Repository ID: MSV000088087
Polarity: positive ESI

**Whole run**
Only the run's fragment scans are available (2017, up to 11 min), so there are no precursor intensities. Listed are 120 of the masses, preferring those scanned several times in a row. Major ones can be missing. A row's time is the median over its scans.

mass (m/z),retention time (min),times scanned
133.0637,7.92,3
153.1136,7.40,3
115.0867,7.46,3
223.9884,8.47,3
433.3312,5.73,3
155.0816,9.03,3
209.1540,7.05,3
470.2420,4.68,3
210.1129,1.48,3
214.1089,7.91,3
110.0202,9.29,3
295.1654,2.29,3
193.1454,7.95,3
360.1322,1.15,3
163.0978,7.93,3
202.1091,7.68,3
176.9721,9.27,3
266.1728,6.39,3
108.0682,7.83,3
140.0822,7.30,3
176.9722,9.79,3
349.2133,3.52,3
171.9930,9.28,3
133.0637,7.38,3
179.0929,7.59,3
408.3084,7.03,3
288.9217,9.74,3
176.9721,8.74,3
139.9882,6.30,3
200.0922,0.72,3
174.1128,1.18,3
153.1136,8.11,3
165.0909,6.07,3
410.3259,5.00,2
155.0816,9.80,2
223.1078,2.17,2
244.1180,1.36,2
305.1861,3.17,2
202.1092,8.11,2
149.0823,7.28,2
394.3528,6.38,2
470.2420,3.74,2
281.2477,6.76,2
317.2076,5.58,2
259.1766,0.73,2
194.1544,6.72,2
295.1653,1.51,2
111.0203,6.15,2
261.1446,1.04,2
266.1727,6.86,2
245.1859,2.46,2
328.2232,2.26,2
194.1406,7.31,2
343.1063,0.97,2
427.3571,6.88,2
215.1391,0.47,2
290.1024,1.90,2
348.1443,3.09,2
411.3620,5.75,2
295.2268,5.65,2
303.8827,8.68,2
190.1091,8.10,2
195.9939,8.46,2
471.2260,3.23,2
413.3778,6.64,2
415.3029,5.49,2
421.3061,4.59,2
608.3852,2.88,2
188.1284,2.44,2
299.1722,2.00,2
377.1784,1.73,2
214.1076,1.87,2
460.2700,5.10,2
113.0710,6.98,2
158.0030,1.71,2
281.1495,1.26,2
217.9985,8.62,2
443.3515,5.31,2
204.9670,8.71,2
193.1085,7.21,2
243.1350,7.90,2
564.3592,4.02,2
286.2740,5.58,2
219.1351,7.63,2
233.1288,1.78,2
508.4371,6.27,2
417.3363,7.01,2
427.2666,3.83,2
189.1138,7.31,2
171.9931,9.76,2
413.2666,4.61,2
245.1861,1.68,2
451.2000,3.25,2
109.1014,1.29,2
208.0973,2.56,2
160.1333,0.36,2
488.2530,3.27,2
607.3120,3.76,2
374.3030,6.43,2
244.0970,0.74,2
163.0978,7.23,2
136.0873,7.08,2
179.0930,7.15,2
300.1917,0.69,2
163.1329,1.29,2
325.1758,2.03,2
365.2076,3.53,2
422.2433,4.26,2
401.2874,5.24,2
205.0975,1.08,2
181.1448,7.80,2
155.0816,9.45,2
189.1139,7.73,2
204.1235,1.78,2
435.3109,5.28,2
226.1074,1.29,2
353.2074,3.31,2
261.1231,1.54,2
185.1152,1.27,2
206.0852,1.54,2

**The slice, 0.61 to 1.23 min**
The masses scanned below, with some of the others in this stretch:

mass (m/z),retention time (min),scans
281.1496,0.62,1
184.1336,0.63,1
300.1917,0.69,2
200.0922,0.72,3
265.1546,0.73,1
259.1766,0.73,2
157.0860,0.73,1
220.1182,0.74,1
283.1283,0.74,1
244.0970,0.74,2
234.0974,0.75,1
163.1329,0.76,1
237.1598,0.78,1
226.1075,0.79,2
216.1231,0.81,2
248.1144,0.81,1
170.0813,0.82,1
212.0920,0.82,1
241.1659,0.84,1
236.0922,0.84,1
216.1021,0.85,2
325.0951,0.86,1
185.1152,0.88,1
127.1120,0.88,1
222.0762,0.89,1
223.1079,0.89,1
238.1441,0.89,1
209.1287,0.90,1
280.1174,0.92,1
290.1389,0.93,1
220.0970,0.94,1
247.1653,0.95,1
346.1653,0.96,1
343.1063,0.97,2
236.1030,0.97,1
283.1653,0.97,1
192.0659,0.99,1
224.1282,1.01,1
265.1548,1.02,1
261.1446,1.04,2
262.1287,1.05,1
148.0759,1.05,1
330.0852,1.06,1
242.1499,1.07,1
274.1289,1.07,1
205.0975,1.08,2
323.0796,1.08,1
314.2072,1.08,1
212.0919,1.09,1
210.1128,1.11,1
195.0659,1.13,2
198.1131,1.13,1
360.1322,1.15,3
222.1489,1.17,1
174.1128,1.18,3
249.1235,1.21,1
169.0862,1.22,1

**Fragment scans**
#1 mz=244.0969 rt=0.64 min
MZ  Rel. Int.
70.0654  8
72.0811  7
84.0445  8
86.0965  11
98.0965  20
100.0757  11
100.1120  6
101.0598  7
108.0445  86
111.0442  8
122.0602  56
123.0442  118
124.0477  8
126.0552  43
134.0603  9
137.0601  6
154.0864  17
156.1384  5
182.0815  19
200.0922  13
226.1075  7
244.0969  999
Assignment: Ion C14H14NO3+, likely [M+H]+ of C14H13NO3; structure open. Estimated probability 0.84.
Peak assignments:
  244.0969 = C14H14NO3+ (precursor)
  137.0601 = C8H9O2+
  134.0603 = C8H8NO+
  126.0552 = C6H8NO2+
  123.0442 = C7H7O2+
  122.0602 = C7H8NO+
  111.0442 = C6H7O2+
  108.0445 = C6H6NO+
  101.0598 = C5H9O2+
  84.0445 = C4H6NO+
  70.0654 = C4H8N+

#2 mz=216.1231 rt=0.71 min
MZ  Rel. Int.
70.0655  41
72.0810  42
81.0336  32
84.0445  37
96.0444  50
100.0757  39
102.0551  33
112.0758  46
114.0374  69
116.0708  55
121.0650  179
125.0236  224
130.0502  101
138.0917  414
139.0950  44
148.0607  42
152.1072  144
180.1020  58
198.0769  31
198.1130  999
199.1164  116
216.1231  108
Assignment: Ion C10H18NO4+, likely [M+H]+ of C10H17NO4; structure open. Estimated probability 0.93.
Peak assignments:
  216.1231 = C10H18NO4+ (precursor)
  198.1130 = C10H16NO3+ loss of H2O
  180.1020 = C10H14NO2+ loss of 2 H2O
  152.1072 = C9H14NO+ loss of CH2O2 + H2O
  148.0607 = C5H10NO4+ loss of C5H8
  138.0917 = C8H12NO+ loss of C2H6O3
  130.0502 = C5H8NO3+ loss of C5H10O
  121.0650 = C8H9O+
  116.0708 = C5H10NO2+
  112.0758 = C6H10NO+
  96.0444 = C5H6NO+
  72.0810 = C4H10N+
  70.0655 = C4H8N+

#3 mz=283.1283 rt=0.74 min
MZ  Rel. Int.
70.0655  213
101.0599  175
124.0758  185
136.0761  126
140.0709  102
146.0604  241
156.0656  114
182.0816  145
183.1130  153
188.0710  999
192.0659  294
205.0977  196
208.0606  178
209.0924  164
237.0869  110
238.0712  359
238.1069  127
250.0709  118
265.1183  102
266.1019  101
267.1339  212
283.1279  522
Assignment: Best ion formula, uncertain: C13H19N2O5+. Estimated probability 0.54.
Peak assignments:
  283.1279 = C13H19N2O5+ (precursor)
  266.1019 = C13H16NO5+ loss of NH3
  265.1183 = C13H17N2O4+ loss of H2O
  238.1069 = C12H16NO4+ loss of CH3NO
  238.0712 = C11H12NO5+ loss of C2H7N
  237.0869 = C11H13N2O4+ loss of C2H6O
  209.0924 = C10H13N2O3+ loss of C3H6O2
  208.0606 = C10H10NO4+ loss of C3H9NO
  205.0977 = C11H13N2O2+ loss of C2H6O3
  192.0659 = C10H10NO3+ loss of C3H9NO2
  188.0710 = C11H10NO2+
  183.1130 = C9H15N2O2+
  182.0816 = C9H12NO3+
  156.0656 = C7H10NO3+
  146.0604 = C9H8NO+
  140.0709 = C7H10NO2+
  136.0761 = C8H10NO+
  124.0758 = C7H10NO+
  101.0599 = C5H9O2+
  70.0655 = C4H8N+

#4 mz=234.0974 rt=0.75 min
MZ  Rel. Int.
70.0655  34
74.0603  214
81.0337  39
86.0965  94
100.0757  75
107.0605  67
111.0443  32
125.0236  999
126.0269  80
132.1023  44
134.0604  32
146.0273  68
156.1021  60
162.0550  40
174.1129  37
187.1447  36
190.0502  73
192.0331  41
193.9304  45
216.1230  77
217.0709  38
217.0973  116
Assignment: The ion is C9H16NO6+. Estimated probability 0.94.
Peak assignments:
  156.1021 = C8H14NO2+ loss of CH2O4
  125.0236 = C6H5O3+

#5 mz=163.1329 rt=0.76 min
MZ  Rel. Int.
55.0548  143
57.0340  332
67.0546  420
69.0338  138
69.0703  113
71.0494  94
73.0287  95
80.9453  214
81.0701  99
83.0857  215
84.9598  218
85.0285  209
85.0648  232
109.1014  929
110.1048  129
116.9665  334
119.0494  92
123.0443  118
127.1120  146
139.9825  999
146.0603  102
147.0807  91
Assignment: Ion C8H19O3+, likely [M+H]+ of C8H18O3; structure open. Estimated probability 0.94.
Peak assignments:
  127.1120 = C8H15O+ loss of 2 H2O
  109.1014 = C8H13+ loss of 3 H2O
  85.0648 = C5H9O+
  83.0857 = C6H11+
  81.0701 = C6H9+
  73.0287 = C3H5O2+
  71.0494 = C4H7O+
  69.0703 = C5H9+
  69.0338 = C4H5O+
  67.0546 = C5H7+
  57.0340 = C3H5O+
  55.0548 = C4H7+

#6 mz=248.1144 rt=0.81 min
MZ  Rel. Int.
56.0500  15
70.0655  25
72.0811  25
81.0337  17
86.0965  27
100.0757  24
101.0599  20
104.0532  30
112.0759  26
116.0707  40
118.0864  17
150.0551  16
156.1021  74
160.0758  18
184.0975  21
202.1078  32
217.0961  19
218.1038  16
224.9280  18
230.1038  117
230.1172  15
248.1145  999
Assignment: Best ion formula, uncertain: C11H14N5O2+. Estimated probability 0.56.
Peak assignments:
  248.1145 = C11H14N5O2+ (precursor)
  230.1038 = C11H12N5O+ loss of H2O
  218.1038 = C10H12N5O+ loss of CH2O
  217.0961 = C10H11N5O+•
  150.0551 = C8H8NO2+ loss of C3H6N4
  116.0707 = C5H10NO2+
  112.0759 = C6H10NO+
  101.0599 = C5H9O2+
  100.0757 = C5H10NO+
  81.0337 = C5H5O+
  72.0811 = C4H10N+
  70.0655 = C4H8N+
  56.0500 = C3H6N+

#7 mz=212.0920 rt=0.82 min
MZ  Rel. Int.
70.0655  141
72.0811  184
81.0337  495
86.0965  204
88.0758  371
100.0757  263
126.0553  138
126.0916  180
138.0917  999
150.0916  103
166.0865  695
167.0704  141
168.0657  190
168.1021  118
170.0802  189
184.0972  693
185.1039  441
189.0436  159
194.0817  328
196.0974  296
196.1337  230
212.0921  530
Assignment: Ion C10H14NO4+, likely [M+H]+ of C10H13NO4; structure open. Estimated probability 0.79.
Peak assignments:
  212.0921 = C10H14NO4+ (precursor)
  194.0817 = C10H12NO3+ loss of H2O
  184.0972 = C9H14NO3+ loss of CO
  168.1021 = C9H14NO2+ loss of CO2
  168.0657 = C8H10NO3+ loss of C2H4O
  167.0704 = C9H11O3+ loss of CH3NO
  166.0865 = C9H12NO2+ loss of CH2O2
  150.0916 = C9H12NO+ loss of CH2O3
  138.0917 = C8H12NO+ loss of C2H2O3
  126.0916 = C7H12NO+ loss of C3H2O3
  126.0553 = C6H8NO2+ loss of C4H6O2
  100.0757 = C5H10NO+
  88.0758 = C4H10NO+
  81.0337 = C5H5O+
  72.0811 = C4H10N+
  70.0655 = C4H8N+

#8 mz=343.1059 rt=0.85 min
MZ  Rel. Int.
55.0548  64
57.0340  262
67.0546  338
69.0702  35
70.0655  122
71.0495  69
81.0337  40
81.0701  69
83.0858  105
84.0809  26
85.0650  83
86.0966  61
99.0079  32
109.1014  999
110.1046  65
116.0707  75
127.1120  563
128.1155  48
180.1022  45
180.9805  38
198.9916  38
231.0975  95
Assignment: Candidate ion formulas, none certain: C15H20ClN2O5+ 0.10; C14H20N2O6P+ 0.09. Fragments with one fitting formula: 127.1120 C8H15O+, 116.0707 C5H10NO2+, 109.1014 C8H13+, 86.0966 C5H12N+, 85.0650 C5H9O+, 83.0858 C6H11+, 81.0701 C6H9+, 71.0495 C4H7O+, 70.0655 C4H8N+, 67.0546 C5H7+, 57.0340 C3H5O+, 55.0548 C4H7+.

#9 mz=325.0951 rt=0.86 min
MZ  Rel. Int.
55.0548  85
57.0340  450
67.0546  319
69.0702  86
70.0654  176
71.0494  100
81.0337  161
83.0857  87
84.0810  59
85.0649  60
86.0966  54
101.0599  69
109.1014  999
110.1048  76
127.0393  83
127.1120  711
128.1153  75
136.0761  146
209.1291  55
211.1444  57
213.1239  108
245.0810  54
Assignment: Candidate ion formulas, none certain: C15H18ClN2O4+ 0.59. If right, neutral C15H17ClN2O4, [M+H]+. If C15H18ClN2O4+: assigned product ions: 245.0810 C14H13O4+, 209.1291 C11H17N2O2+, 136.0761 C8H10NO+, 127.1120 C8H15O+, 127.0393 C6H7O3+, 109.1014 C8H13+, 101.0599 C5H9O2+, 86.0966 C5H12N+, 85.0649 C5H9O+, 84.0810 C5H10N+, 83.0857 C6H11+, 81.0337 C5H5O+, 71.0494 C4H7O+, 70.0654 C4H8N+, 69.0702 C5H9+, 67.0546 C5H7+, 57.0340 C3H5O+, 55.0548 C4H7+.

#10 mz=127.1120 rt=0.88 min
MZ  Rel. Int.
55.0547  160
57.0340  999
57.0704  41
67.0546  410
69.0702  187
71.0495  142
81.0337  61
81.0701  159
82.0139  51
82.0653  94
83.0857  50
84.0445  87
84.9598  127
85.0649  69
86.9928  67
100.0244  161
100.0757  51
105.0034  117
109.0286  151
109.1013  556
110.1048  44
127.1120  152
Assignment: Ion C8H15O+, likely [M+H]+ of C8H14O; structure open. Estimated probability 0.75.
Peak assignments:
  127.1120 = C8H15O+ (precursor)
  109.1013 = C8H13+ loss of H2O
  85.0649 = C5H9O+ loss of C3H6
  83.0857 = C6H11+ loss of C2H4O
  81.0701 = C6H9+ loss of C2H6O
  71.0495 = C4H7O+ loss of C4H8
  69.0702 = C5H9+ loss of C3H6O
  67.0546 = C5H7+ loss of C3H8O
  57.0704 = C4H9+ loss of C4H6O
  57.0340 = C3H5O+ loss of C5H10
  55.0547 = C4H7+ loss of C4H8O
Candidates for C8H14O [M+H]+, with the chance of each:
  octenal, CCCCCC=CC=O: 8%
  Oct-1-en-3-one, C=CC(=O)CCCCC: 5%
  2-ethyl-2-hexenal, CCCC=C(C=O)CC: 4%
  none of these: 83%

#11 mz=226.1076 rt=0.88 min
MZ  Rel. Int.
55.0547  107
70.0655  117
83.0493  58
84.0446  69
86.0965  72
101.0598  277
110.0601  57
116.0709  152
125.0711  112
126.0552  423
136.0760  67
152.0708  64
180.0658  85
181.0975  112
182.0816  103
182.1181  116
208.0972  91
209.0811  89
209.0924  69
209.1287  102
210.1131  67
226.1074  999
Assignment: The ion is C11H16NO4+. Estimated probability 0.98.
Peak assignments:
  226.1074 = C11H16NO4+ (precursor)
  209.0811 = C11H13O4+ loss of NH3
  208.0972 = C11H14NO3+ loss of H2O
  182.1181 = C10H16NO2+ loss of CO2
  182.0816 = C9H12NO3+ loss of C2H4O
  180.0658 = C9H10NO3+ loss of C2H6O
  152.0708 = C8H10NO2+ loss of C3H6O2
  136.0760 = C8H10NO+ loss of C3H6O3
  126.0552 = C6H8NO2+
  116.0709 = C5H10NO2+
  110.0601 = C6H8NO+
  101.0598 = C5H9O2+
  86.0965 = C5H12N+
  84.0446 = C4H6NO+
  83.0493 = C5H7O+
  70.0655 = C4H8N+
  55.0547 = C4H7+

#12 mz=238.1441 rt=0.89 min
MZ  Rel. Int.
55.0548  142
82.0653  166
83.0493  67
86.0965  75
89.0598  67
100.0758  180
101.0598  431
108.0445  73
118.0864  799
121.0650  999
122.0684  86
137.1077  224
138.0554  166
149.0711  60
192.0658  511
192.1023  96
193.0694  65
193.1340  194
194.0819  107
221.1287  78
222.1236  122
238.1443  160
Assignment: Ion C13H20NO3+, likely [M+H]+ of C13H19NO3; structure open. Estimated probability 0.95.
Peak assignments:
  238.1443 = C13H20NO3+ (precursor)
  194.0819 = C10H12NO3+ loss of C3H8
  192.1023 = C11H14NO2+ loss of C2H6O
  138.0554 = C7H8NO2+
  121.0650 = C8H9O+
  118.0864 = C5H12NO2+
  108.0445 = C6H6NO+
  101.0598 = C5H9O2+
  100.0758 = C5H10NO+
  86.0965 = C5H12N+
  83.0493 = C5H7O+
  82.0653 = C5H8N+
  55.0548 = C4H7+

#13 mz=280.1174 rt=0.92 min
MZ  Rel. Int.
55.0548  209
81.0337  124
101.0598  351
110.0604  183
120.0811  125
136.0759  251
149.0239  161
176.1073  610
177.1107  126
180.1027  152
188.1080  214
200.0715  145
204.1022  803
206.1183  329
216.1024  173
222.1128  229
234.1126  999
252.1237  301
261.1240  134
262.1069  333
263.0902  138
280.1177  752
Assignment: Best ion formula, uncertain: C14H18NO5+. Estimated probability 0.59.
Peak assignments:
  280.1177 = C14H18NO5+ (precursor)
  262.1069 = C14H16NO4+ loss of H2O
  252.1237 = C13H18NO4+ loss of CO
  234.1126 = C13H16NO3+ loss of CH2O2
  222.1128 = C12H16NO3+ loss of C2H2O2
  216.1024 = C13H14NO2+ loss of CH2O2 + H2O
  206.1183 = C12H16NO2+ loss of C2H2O3
  204.1022 = C12H14NO2+ loss of C2H4O3
  200.0715 = C12H10NO2+
  188.1080 = C12H14NO+ loss of C2H4O4
  180.1027 = C10H14NO2+
  176.1073 = C11H14NO+
  149.0239 = C8H5O3+
  136.0759 = C8H10NO+
  120.0811 = C8H10N+
  110.0604 = C6H8NO+
  101.0598 = C5H9O2+
  81.0337 = C5H5O+
  55.0548 = C4H7+

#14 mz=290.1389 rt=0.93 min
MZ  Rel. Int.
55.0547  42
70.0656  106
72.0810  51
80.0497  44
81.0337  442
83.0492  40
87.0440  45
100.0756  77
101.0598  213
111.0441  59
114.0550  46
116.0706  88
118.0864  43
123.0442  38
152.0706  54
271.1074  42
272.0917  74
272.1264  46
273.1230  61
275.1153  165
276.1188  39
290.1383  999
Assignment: The ion is C16H20NO4+. Estimated probability 0.99.
Peak assignments:
  290.1383 = C16H20NO4+ (precursor)
  275.1153 = C15H17NO4+•
  152.0706 = C8H10NO2+
  123.0442 = C7H7O2+
  118.0864 = C5H12NO2+
  116.0706 = C5H10NO2+
  114.0550 = C5H8NO2+
  111.0441 = C6H7O2+
  101.0598 = C5H9O2+
  100.0756 = C5H10NO+
  87.0440 = C4H7O2+
  83.0492 = C5H7O+
  81.0337 = C5H5O+
  80.0497 = C5H6N+
  72.0810 = C4H10N+
  70.0656 = C4H8N+
  55.0547 = C4H7+

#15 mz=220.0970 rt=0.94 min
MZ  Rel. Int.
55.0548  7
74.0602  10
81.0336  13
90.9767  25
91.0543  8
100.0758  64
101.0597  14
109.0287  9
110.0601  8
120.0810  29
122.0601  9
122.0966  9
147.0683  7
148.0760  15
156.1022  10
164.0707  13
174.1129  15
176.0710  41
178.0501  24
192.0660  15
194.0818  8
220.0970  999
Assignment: The ion is C12H14NO3+. Estimated probability 0.99.
Peak assignments:
  220.0970 = C12H14NO3+ (precursor)
  194.0818 = C10H12NO3+ loss of C2H2
  192.0660 = C10H10NO3+ loss of C2H4
  178.0501 = C9H8NO3+ loss of C3H6
  176.0710 = C10H10NO2+ loss of C2H4O
  164.0707 = C9H10NO2+ loss of C3H4O
  148.0760 = C9H10NO+ loss of C3H4O2
  147.0683 = C9H9NO+•
  122.0966 = C8H12N+ loss of C4H2O3
  122.0601 = C7H8NO+ loss of C5H6O2
  120.0810 = C8H10N+
  110.0601 = C6H8NO+
  109.0287 = C6H5O2+
  101.0597 = C5H9O2+
  100.0758 = C5H10NO+
  91.0543 = C7H7+
  81.0336 = C5H5O+
  74.0602 = C3H8NO+
  55.0548 = C4H7+

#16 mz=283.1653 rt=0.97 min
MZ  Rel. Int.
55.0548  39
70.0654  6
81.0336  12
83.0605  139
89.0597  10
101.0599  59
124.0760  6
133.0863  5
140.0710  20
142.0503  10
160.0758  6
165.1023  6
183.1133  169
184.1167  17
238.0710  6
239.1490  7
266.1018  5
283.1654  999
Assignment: Best ion formula, uncertain: C14H23N2O4+. Estimated probability 0.62.
Peak assignments:
  283.1654 = C14H23N2O4+ (precursor)
  183.1133 = C9H15N2O2+
  142.0503 = C6H8NO3+
  140.0710 = C7H10NO2+
  101.0599 = C5H9O2+
  83.0605 = C4H7N2+
  81.0336 = C5H5O+
  55.0548 = C4H7+
Candidates for C14H23N2O4 [M]+, with the chance of each:
  Cc1n(CCCCC(=O)O)cc[n+]1CCCCC(=O)O (in silico): 16%
  none of these: 84%

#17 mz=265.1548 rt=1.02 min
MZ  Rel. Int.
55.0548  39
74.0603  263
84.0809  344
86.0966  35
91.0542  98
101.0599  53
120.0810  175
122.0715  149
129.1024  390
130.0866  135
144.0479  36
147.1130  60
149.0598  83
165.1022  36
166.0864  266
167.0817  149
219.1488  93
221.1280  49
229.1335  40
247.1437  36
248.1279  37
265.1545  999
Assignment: Ion C14H21N2O3+, likely [M+H]+ of C14H20N2O3; structure open. Estimated probability 0.84.
Peak assignments:
  265.1545 = C14H21N2O3+ (precursor)
  248.1279 = C14H18NO3+ loss of NH3
  247.1437 = C14H19N2O2+ loss of H2O
  229.1335 = C14H17N2O+ loss of 2 H2O
  221.1280 = C12H17N2O2+ loss of C2H4O
  219.1488 = C13H19N2O+ loss of CH2O2
  167.0817 = C8H11N2O2+ loss of C6H10O
  166.0864 = C9H12NO2+ loss of C5H9NO
  165.1022 = C9H13N2O+
  149.0598 = C9H9O2+
  147.1130 = C6H15N2O2+
  130.0866 = C6H12NO2+
  129.1024 = C6H13N2O+
  120.0810 = C8H10N+
  101.0599 = C5H9O2+
  91.0542 = C7H7+
  86.0966 = C5H12N+
  84.0809 = C5H10N+
  74.0603 = C3H8NO+
  55.0548 = C4H7+

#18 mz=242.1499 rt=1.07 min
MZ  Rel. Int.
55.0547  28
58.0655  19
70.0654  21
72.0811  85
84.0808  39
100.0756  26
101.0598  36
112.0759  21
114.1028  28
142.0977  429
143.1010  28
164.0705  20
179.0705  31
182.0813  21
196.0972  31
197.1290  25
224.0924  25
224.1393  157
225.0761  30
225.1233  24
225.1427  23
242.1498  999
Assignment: The ion is C11H20N3O3+. Estimated probability 0.94.
Peak assignments:
  242.1498 = C11H20N3O3+ (precursor)
  225.1233 = C11H17N2O3+ loss of NH3
  224.1393 = C11H18N3O2+ loss of H2O
  197.1290 = C10H17N2O2+ loss of CH3NO
  196.0972 = C10H14NO3+ loss of CH6N2
  182.0813 = C9H12NO3+ loss of C2H8N2
  164.0705 = C9H10NO2+
  142.0977 = C6H12N3O+
  114.1028 = C5H12N3+
  112.0759 = C6H10NO+
  101.0598 = C5H9O2+
  100.0756 = C5H10NO+
  84.0808 = C5H10N+
  72.0811 = C4H10N+
  70.0654 = C4H8N+
  58.0655 = C3H8N+
  55.0547 = C4H7+

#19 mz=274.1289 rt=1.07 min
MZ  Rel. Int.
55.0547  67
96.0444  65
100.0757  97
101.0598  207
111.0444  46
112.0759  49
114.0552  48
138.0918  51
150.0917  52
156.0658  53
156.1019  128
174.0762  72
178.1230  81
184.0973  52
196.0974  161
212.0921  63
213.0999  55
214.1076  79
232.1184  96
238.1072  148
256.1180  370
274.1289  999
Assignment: The ion is C12H20NO6+. Estimated probability 0.99.
Peak assignments:
  274.1289 = C12H20NO6+ (precursor)
  256.1180 = C12H18NO5+ loss of H2O
  238.1072 = C12H16NO4+ loss of 2 H2O
  232.1184 = C10H18NO5+ loss of C2H2O
  214.1076 = C10H16NO4+ loss of C2H4O2
  213.0999 = C10H15NO4+•
  212.0921 = C10H14NO4+ loss of C2H6O2
  196.0974 = C10H14NO3+ loss of C2H6O3
  184.0973 = C9H14NO3+ loss of C3H6O3
  178.1230 = C11H16NO+ loss of CH4O5
  174.0762 = C7H12NO4+
  156.1019 = C8H14NO2+
  156.0658 = C7H10NO3+
  150.0917 = C9H12NO+
  138.0918 = C8H12NO+
  114.0552 = C5H8NO2+
  112.0759 = C6H10NO+
  111.0444 = C6H7O2+
  101.0598 = C5H9O2+
  100.0757 = C5H10NO+
  96.0444 = C5H6NO+
  55.0547 = C4H7+

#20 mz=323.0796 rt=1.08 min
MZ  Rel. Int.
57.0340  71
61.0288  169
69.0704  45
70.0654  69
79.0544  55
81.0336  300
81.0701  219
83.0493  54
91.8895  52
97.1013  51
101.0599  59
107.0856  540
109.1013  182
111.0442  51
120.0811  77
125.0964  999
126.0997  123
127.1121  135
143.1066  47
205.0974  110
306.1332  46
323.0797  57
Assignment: Candidate ion formulas, none certain: C15H16ClN2O4+ 0.58. If right, neutral C15H15ClN2O4, [M+H]+. If C15H16ClN2O4+: assigned ions: 205.0974 C11H13N2O2+, 125.0964 C8H13O+, 120.0811 C8H10N+, 111.0442 C6H7O2+, 109.1013 C8H13+, 107.0856 C8H11+, 101.0599 C5H9O2+, 97.1013 C7H13+, 83.0493 C5H7O+, 81.0701 C6H9+, 81.0336 C5H5O+, 79.0544 C6H7+, 70.0654 C4H8N+, 69.0704 C5H9+, 61.0288 C2H5O2+, 57.0340 C3H5O+.

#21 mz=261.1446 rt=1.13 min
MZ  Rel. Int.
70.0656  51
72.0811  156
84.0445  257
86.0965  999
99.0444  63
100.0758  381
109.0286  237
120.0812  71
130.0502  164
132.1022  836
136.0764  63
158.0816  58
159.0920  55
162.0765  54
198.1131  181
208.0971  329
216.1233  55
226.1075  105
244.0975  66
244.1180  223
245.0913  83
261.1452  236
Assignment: Formula C11H20N2O5, ion [M+H]+. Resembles gamma-Glutamylleucine (CC(C)CC(NC(=O)CCC(N)C(=O)O)C(=O)O) but not peak for peak; possibly an isomer. Class: Organic acids and derivatives / Carboxylic acids and derivatives.
Peak assignments:
  261.1452 = C11H21N2O5+ (precursor)
  244.1180 = C11H18NO5+ loss of NH3
  198.1131 = C10H16NO3+ loss of CH5NO2
  132.1022 = C6H14NO2+
  130.0502 = C5H8NO3+
  86.0965 = C5H12N+
  84.0445 = C4H6NO+

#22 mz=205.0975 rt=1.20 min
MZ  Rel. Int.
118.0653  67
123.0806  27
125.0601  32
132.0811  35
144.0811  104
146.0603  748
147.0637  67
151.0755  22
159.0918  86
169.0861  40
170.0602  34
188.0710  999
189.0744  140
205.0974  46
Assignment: [M+H]+, C11H12N2O2, NC(Cc1c[nH]c2ccccc12)C(=O)O, Tryptophan [level 2] Ambiguous: O=C(O)CNCc1c[nH]c2ccccc12 fits too.
Peak assignments:
  205.0974 = C11H13N2O2+ (precursor)
  188.0710 = C11H10NO2+ loss of NH3
  170.0602 = C11H8NO+ loss of H2O + NH3
  159.0918 = C10H11N2+ loss of CH2O2
  146.0603 = C9H8NO+ loss of C2H5NO
  144.0811 = C10H10N+ loss of CH3NO2
  132.0811 = C9H10N+ loss of C2H3NO2
  118.0653 = C8H8N+ loss of C3H5NO2

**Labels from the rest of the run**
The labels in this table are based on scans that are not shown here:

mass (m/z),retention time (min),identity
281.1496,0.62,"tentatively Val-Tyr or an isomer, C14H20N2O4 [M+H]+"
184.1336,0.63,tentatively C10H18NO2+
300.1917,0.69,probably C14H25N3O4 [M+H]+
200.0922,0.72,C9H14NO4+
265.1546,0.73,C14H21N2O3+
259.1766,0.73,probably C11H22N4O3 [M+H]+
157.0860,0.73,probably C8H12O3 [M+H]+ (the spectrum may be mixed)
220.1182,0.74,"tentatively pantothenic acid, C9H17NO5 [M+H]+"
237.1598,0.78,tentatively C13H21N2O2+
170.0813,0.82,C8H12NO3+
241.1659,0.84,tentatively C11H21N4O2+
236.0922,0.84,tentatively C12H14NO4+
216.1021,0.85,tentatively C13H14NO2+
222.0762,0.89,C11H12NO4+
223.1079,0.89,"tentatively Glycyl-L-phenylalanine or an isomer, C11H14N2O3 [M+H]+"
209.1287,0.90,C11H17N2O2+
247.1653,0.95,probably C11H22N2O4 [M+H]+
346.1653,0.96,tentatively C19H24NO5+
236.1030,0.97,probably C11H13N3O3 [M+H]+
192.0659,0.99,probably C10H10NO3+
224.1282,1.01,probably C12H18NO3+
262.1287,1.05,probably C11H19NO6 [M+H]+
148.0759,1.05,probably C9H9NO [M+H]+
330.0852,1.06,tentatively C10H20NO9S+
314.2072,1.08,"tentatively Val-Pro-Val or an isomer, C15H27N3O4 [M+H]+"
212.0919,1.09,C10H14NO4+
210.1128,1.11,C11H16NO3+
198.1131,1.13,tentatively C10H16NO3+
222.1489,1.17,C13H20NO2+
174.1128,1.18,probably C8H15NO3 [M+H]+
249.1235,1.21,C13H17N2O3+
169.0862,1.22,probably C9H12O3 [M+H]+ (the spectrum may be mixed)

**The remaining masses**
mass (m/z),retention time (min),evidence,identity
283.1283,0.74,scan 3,tentatively C13H19N2O5+
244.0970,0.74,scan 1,probably C14H13NO3 [M+H]+
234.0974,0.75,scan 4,C9H16NO6+
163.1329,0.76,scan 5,probably C8H18O3 [M+H]+
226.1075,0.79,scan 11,C11H16NO4+
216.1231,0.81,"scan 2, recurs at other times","probably C10H17NO4 [M+H]+ (perhaps background, or a peak's tail)"
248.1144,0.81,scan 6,tentatively C11H14N5O2+
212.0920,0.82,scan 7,probably C10H13NO4 [M+H]+
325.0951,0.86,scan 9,unknown
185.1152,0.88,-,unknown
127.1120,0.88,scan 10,probably C8H14O [M+H]+
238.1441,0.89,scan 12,probably C13H19NO3 [M+H]+
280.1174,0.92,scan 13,tentatively C14H18NO5+
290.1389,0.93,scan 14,C16H20NO4+
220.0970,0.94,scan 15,C12H14NO3+
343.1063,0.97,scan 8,unknown
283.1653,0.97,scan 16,tentatively C14H23N2O4+
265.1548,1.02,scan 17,probably C14H20N2O3 [M+H]+
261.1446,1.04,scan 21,"tentatively gamma-Glutamylleucine or an isomer, C11H20N2O5 [M+H]+"
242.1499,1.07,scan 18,C11H20N3O3+
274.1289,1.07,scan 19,C12H20NO6+
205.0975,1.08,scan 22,"putatively Tryptophan or an isomer, C11H12N2O2 [M+H]+"
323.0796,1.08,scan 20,unknown
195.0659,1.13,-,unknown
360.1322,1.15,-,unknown